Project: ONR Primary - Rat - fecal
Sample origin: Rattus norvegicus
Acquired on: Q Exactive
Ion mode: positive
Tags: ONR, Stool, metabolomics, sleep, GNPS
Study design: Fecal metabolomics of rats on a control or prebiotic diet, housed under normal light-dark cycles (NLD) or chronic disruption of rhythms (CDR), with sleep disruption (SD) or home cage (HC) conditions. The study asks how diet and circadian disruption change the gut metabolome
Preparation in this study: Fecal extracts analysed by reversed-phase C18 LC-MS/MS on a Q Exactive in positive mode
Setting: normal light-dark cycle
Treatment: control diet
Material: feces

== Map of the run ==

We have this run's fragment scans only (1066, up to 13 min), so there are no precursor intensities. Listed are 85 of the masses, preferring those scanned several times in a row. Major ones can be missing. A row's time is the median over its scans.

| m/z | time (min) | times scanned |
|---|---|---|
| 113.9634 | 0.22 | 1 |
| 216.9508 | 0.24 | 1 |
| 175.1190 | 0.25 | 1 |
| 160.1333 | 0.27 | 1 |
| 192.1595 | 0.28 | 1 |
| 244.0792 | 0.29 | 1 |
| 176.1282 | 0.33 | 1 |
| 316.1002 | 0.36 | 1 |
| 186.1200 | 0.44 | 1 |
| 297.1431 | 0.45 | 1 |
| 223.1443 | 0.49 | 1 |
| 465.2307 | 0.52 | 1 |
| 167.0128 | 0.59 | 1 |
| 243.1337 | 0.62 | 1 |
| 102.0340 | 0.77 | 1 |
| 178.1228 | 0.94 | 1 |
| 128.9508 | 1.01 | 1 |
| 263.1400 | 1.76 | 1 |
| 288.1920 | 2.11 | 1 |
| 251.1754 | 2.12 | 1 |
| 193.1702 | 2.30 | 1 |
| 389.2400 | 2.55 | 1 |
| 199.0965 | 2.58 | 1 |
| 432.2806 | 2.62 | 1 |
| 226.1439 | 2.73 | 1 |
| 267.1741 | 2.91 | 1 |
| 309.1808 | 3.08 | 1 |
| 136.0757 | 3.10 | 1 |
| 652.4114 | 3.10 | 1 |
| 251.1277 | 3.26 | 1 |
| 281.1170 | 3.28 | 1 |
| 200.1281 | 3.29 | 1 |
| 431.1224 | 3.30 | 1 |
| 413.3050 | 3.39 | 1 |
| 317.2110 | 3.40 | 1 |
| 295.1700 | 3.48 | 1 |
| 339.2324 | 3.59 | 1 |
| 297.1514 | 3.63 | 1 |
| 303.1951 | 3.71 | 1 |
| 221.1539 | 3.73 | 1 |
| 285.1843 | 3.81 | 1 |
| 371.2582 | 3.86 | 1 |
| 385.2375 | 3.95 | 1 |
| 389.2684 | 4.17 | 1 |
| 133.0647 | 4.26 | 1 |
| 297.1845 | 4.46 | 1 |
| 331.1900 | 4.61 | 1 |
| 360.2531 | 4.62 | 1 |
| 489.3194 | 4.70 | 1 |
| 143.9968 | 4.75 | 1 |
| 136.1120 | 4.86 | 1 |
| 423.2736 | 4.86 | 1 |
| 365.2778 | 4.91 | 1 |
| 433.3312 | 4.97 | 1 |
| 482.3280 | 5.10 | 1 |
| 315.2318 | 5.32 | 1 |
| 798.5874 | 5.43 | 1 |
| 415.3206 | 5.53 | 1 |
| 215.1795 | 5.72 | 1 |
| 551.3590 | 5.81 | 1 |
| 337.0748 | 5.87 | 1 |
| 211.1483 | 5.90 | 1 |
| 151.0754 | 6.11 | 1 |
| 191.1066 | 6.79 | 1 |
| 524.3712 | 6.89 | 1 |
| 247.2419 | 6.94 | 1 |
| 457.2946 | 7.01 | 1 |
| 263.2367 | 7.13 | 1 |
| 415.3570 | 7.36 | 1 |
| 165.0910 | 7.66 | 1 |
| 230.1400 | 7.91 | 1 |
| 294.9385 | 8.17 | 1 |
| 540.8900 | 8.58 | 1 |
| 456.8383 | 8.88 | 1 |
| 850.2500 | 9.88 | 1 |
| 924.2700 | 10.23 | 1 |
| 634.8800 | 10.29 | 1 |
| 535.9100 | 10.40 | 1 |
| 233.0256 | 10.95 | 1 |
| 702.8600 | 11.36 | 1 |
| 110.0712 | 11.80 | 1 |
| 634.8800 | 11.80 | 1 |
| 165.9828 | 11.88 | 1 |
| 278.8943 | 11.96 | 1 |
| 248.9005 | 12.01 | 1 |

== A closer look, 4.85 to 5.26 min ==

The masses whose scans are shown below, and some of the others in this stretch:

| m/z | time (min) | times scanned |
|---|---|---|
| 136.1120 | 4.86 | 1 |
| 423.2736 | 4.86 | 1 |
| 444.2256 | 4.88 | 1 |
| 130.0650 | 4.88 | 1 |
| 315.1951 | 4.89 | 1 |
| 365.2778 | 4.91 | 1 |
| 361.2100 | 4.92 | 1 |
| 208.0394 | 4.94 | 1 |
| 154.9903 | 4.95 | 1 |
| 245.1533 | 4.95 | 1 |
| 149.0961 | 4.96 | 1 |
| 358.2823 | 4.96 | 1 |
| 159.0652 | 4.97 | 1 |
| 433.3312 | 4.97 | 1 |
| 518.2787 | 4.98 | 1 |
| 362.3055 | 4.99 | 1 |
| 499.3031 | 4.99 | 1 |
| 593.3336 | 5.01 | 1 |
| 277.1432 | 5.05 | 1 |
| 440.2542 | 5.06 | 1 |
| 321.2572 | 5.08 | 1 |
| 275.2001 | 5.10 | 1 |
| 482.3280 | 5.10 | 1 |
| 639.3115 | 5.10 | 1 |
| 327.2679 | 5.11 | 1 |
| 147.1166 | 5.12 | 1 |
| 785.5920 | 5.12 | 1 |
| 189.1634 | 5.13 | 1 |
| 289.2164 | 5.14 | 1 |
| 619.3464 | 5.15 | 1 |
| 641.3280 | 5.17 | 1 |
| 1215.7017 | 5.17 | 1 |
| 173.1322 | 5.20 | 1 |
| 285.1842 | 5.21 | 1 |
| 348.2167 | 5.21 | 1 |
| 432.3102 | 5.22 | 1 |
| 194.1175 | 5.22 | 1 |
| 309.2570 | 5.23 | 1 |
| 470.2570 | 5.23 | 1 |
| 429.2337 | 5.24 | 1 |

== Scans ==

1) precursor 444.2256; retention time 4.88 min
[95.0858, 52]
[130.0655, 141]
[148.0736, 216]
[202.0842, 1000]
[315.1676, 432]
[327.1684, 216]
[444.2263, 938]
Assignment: Ion formula probably C25H31N3NaO3+. Confidence 0.89.
Annotated peaks:
  444.2263: C25H31N3NaO3+ (precursor)
  327.1684: C17H24N2NaO3+
  315.1676: C16H24N2NaO3+
  202.0842: C10H13NNaO2+
  148.0736: C7H11NNaO+
  130.0655: C9H8N+
  95.0858: C7H11+

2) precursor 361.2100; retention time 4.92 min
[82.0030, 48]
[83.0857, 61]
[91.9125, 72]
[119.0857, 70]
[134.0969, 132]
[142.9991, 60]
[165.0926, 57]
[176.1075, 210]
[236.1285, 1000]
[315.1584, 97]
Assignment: Fragments with one fitting formula: 134.0969 C9H12N+, 119.0857 C9H11+, 83.0857 C6H11+.

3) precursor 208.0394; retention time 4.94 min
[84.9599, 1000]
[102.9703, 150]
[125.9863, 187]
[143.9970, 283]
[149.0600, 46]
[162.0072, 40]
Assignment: Probably not a sample metabolite as such: calcium adduct ion, CaC7H10N3O2+. Confidence 0.80.

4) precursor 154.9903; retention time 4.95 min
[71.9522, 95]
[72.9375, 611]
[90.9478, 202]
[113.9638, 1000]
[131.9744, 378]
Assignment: Likely inorganic or metal-containing ion. Confidence 0.80.

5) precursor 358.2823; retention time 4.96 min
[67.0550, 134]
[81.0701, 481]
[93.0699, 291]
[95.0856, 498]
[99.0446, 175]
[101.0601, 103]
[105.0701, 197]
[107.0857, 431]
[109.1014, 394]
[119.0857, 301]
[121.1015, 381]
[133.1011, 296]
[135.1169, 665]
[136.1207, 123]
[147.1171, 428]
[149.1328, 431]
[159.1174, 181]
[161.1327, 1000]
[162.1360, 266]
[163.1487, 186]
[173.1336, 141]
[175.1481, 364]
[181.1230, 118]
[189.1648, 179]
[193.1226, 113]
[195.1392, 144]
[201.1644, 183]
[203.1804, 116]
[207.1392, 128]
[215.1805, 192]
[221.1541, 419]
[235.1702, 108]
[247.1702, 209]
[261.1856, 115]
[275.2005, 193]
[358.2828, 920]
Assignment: Fragments with one fitting formula: 163.1487 C12H19+, 161.1327 C12H17+, 149.1328 C11H17+, 147.1171 C11H15+, 135.1169 C10H15+, 133.1011 C10H13+, 121.1015 C9H13+, 119.0857 C9H11+, 109.1014 C8H13+, 107.0857 C8H11+, 105.0701 C8H9+, 101.0601 C5H9O2+, 99.0446 C5H7O2+, 95.0856 C7H11+, 93.0699 C7H9+, 81.0701 C6H9+, 67.0550 C5H7+.

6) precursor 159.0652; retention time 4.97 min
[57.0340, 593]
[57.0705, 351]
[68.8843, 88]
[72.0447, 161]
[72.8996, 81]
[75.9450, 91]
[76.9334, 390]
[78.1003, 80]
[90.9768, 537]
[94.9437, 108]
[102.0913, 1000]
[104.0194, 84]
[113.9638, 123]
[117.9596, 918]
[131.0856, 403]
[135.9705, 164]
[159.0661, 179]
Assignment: Ion formula probably C7H11O4+. The call may need more than this one scan.

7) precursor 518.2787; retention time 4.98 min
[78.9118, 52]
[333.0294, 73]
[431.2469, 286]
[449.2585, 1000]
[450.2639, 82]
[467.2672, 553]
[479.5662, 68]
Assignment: Formula candidates: C25H44NO8S+ 0.23.

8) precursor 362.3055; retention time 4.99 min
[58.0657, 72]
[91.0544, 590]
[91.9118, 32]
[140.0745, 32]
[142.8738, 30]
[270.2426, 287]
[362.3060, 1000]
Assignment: Likely C[N+](C)(CCCCCCCCCCCCCC(=O)O)Cc1ccccc1 or a close isomer (C23H40NO2, [M]+). Confidence 0.76. Likely class: Benzene and substituted derivatives.
Annotated peaks:
  362.3060: C23H40NO2+ (precursor)
  270.2426: C16H32NO2+
  91.0544: C7H7+
  58.0657: C3H8N+

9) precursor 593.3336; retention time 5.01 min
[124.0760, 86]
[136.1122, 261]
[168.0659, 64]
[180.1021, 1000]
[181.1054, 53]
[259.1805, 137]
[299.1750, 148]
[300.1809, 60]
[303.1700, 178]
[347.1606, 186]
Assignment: [M+H]+ of C33H44N4O6; best candidate, uncertain: Urobilinogen, CCC1=C(C)C(Cc2[nH]c(Cc3[nH]c(CC4NC(=O)C(C)=C4CC)c(C)c3CCC(=O)O)c(CCC(=O)O)c2C)NC1=O. Confidence 0.61.
Annotated peaks:
  347.1606: C18H23N2O5+
  303.1700: C17H23N2O3+
  299.1750: C18H23N2O2+
  259.1805: C16H23N2O+
  180.1021: C10H14NO2+
  168.0659: C8H10NO3+
  136.1122: C9H14N+
  124.0760: C7H10NO+
Chance of each structure for C33H44N4O6 [M+H]+:
  Urobilinogen, CCC1=C(C)C(Cc2[nH]c(Cc3[nH]c(CC4NC(=O)C(C)=C4CC)c(C)c3CCC(=O)O)c(CCC(=O)O)c2C)NC1=O (61%)
  CCC1=C(C)C(Cc2[nH]c(Cc3[nH]c(CC4NC(=O)C(CC)=C4C)c(C)c3CCC(=O)O)c(CCC(=O)O)c2C)NC1=O (8%)
  none of these (31%)

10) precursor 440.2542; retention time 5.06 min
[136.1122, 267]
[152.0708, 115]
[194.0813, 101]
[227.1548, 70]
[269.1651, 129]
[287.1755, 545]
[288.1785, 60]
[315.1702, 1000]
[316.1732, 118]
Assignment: Formula candidates: C25H34N3O4+ 0.70. Top candidate: [M+H]+ of C25H33N3O4. Assuming C25H34N3O4+: assigned ions: 315.1702 C18H23N2O3+, 287.1755 C17H23N2O2+, 269.1651 C17H21N2O+, 227.1548 C15H19N2+, 194.0813 C10H12NO3+, 152.0708 C8H10NO2+, 136.1122 C9H14N+.

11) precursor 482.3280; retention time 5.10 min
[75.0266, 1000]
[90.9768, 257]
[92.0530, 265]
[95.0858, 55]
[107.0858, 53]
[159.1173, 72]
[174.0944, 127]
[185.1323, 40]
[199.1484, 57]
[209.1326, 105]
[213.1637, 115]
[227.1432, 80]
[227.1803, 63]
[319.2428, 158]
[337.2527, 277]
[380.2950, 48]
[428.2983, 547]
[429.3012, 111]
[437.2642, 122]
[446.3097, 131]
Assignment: [M+H]+ of C27H47NO4S; best candidate, uncertain: CSCCNC(=O)CCC(C)C1CCC2C3C(O)CC4CC(O)CCC4(C)C3CC(O)C12C. Confidence 0.51.
Annotated peaks:
  446.3097: C27H44NO2S+
  428.2983: C27H42NOS+
  380.2950: C26H38NO+
  337.2527: C24H33O+
  319.2428: C24H31+
  227.1803: C17H23+
  227.1432: C16H19O+
  213.1637: C16H21+
  209.1326: C16H17+
  199.1484: C15H19+
  185.1323: C14H17+
  174.0944: C8H16NOS+
  159.1173: C12H15+
  107.0858: C8H11+
  95.0858: C7H11+
  92.0530: C3H10NS+
  75.0266: C3H7S+
Chance of each structure for C27H47NO4S [M+H]+:
  CSCCNC(=O)CCC(C)C1CCC2C3C(O)CC4CC(O)CCC4(C)C3CC(O)C12C (51%)
  CSCCNC(=O)CCC(C)C1CCC2C3C(O)C(O)C4CC(O)CCC4(C)C3CCC12C (23%)
  none of these (26%)

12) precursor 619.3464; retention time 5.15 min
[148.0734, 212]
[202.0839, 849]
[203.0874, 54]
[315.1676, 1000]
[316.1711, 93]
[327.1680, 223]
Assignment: Likely Stercobilinogen, CCC1C(=O)NC(Cc2[nH]c(Cc3[nH]c(CC4NC(=O)C(C)C4CC)c(C)c3CCC(=O)O)c(CCC(=O)O)c2C)C1C (C33H48N4O6, [M+Na]+). Confidence 0.77.
Annotated peaks:
  202.0839: C10H13NNaO2+
  148.0734: C7H11NNaO+
Chance of each structure for C33H48N4O6 [M+Na]+:
  Stercobilinogen, CCC1C(=O)NC(Cc2[nH]c(Cc3[nH]c(CC4NC(=O)C(C)C4CC)c(C)c3CCC(=O)O)c(CCC(=O)O)c2C)C1C (77%)
  none of these (23%)

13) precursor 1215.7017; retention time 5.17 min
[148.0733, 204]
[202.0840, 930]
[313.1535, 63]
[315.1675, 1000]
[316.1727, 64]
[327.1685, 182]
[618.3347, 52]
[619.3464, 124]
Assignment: Elutes with scan 12, and the two masses fit one molecule, C33H48N4O6, as [M+Na]+ there and [2M+Na]+ here. The ion is then C66H96N8NaO12+.
Annotated peaks:
  148.0733: C7H11NNaO+

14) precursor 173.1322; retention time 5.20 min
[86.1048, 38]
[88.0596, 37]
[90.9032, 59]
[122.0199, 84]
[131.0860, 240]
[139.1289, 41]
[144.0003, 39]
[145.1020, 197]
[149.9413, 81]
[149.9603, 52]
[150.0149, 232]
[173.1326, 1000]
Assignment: Composition C13H17+; not identified further. This scan alone may not settle the call.

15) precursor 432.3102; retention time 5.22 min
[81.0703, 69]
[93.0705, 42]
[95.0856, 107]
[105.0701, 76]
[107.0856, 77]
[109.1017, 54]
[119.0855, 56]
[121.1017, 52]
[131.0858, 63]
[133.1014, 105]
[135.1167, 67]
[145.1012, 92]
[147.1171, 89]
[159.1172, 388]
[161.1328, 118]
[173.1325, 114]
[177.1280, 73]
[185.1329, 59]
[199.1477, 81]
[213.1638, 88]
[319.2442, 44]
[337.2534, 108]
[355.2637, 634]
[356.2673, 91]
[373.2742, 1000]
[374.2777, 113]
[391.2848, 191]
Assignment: Ion formula probably C26H42NO4+. Another ion of the same compound would help confirm this. Confidence 0.79.
Annotated peaks:
  391.2848: C24H39O4+
  373.2742: C24H37O3+
  355.2637: C24H35O2+
  337.2534: C24H33O+
  213.1638: C16H21+
  199.1477: C15H19+
  185.1329: C14H17+
  177.1280: C12H17O+
  173.1325: C13H17+
  161.1328: C12H17+
  159.1172: C12H15+
  147.1171: C11H15+
  145.1012: C11H13+
  135.1167: C10H15+
  133.1014: C10H13+
  131.0858: C10H11+
  121.1017: C9H13+
  119.0855: C9H11+
  109.1017: C8H13+
  107.0856: C8H11+
  105.0701: C8H9+
  95.0856: C7H11+
  93.0705: C7H9+
  81.0703: C6H9+

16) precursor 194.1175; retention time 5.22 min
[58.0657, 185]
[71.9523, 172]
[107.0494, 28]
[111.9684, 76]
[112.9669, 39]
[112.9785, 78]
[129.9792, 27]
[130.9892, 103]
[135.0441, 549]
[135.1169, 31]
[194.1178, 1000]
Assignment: Ion C11H16NO2+, likely [M]+ of C11H16NO2; structure open. Confidence 0.81.
Annotated peaks:
  194.1178: C11H16NO2+ (precursor)
  135.1169: C10H15+
  135.0441: C8H7O2+
  107.0494: C7H7O+
  58.0657: C3H8N+
Chance of each structure for C11H16NO2 [M]+:
  (4-carboxyphenyl)methyl-trimethylazanium, C[N+](C)(C)Cc1ccc(C(=O)O)cc1 (48%)
  (3-carboxyphenyl)methyl-trimethylazanium, C[N+](C)(C)Cc1cccc(C(=O)O)c1 (3%)
  none of these (49%)

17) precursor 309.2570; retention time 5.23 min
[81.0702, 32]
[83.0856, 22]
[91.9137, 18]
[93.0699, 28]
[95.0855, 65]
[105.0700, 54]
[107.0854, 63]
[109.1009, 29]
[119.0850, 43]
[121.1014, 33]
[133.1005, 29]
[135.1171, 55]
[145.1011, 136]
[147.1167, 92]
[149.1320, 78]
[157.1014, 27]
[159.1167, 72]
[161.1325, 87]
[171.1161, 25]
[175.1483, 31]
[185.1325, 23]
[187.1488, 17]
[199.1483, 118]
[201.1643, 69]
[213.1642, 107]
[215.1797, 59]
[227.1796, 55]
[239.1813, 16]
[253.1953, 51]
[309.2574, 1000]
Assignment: Ion formula probably C23H33+. This scan alone may not settle the call. Confidence 0.86.
Annotated peaks:
  309.2574: C23H33+ (precursor)
  253.1953: C19H25+
  227.1796: C17H23+
  215.1797: C16H23+
  213.1642: C16H21+
  201.1643: C15H21+
  199.1483: C15H19+
  187.1488: C14H19+
  185.1325: C14H17+
  175.1483: C13H19+
  171.1161: C13H15+
  161.1325: C12H17+
  159.1167: C12H15+
  157.1014: C12H13+
  149.1320: C11H17+
  147.1167: C11H15+
  145.1011: C11H13+
  135.1171: C10H15+
  133.1005: C10H13+
  121.1014: C9H13+
  119.0850: C9H11+
  109.1009: C8H13+
  107.0854: C8H11+
  105.0700: C8H9+
  95.0855: C7H11+
  93.0699: C7H9+
  83.0856: C6H11+
  81.0702: C6H9+

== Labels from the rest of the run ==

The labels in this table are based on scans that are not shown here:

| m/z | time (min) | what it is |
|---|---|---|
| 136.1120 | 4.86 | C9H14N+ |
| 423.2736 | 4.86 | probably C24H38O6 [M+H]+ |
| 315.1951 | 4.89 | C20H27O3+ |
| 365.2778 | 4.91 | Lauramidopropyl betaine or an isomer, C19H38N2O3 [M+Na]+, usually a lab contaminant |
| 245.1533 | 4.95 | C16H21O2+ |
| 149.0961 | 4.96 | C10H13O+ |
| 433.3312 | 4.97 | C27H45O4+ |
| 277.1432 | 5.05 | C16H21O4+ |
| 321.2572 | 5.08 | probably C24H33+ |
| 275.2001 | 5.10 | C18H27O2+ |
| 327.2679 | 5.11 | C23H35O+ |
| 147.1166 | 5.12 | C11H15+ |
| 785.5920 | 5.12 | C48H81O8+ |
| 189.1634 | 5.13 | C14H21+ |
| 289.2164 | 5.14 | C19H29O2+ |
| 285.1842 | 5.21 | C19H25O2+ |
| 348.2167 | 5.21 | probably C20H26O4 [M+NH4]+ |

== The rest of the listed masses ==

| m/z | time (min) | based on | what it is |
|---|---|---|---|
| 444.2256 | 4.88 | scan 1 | tentatively C25H31N3NaO3+ |
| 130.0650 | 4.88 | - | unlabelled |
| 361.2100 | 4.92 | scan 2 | unlabelled |
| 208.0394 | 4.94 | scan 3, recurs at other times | probably a calcium adduct ion (perhaps background, or a peak's tail) |
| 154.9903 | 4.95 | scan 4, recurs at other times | probably an inorganic or metal-containing ion (perhaps background, or a peak's tail) |
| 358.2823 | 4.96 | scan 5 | unlabelled |
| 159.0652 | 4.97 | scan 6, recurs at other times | tentatively C7H11O4+ (perhaps background, or a peak's tail) |
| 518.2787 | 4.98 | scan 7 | unlabelled |
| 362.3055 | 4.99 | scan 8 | likely C[N+](C)(CCCCCCCCCCCCCC(=O)O)Cc1ccccc1 or an isomer, C23H40NO2 [M]+ |
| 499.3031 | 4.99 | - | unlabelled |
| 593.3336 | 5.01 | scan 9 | tentatively Urobilinogen, C33H44N4O6 [M+H]+ |
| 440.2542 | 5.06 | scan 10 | unlabelled |
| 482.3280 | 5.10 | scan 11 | tentatively CSCCNC(=O)CCC(C)C1CCC2C3C(O)CC4CC(O)CCC4(C)C3CC(O)C12C, C27H47NO4S [M+H]+ |
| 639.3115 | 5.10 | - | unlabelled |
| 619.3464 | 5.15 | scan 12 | likely Stercobilinogen, C33H48N4O6 [M+Na]+ |
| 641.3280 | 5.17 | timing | probably [M+2Na-H]+ of the molecule that gives 619.3464 (likely Stercobilinogen) |
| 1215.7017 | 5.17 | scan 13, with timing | probably [2M+Na]+ of the molecule that gives 619.3464 (likely Stercobilinogen) |
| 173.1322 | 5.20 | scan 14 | probably C13H17+ |
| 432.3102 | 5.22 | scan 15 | tentatively C26H42NO4+ |
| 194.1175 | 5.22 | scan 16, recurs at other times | probably C11H16NO2 [M]+ (perhaps background, or a peak's tail) |
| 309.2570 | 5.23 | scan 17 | tentatively C23H33+ |
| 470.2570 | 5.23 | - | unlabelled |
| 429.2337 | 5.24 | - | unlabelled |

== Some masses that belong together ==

- At 5.15 min, 3 masses probably come from one molecule, likely Stercobilinogen (C33H48N4O6): 619.3464 [M+Na]+, 641.3280 [M+2Na-H]+ and 1215.7017 [2M+Na]+.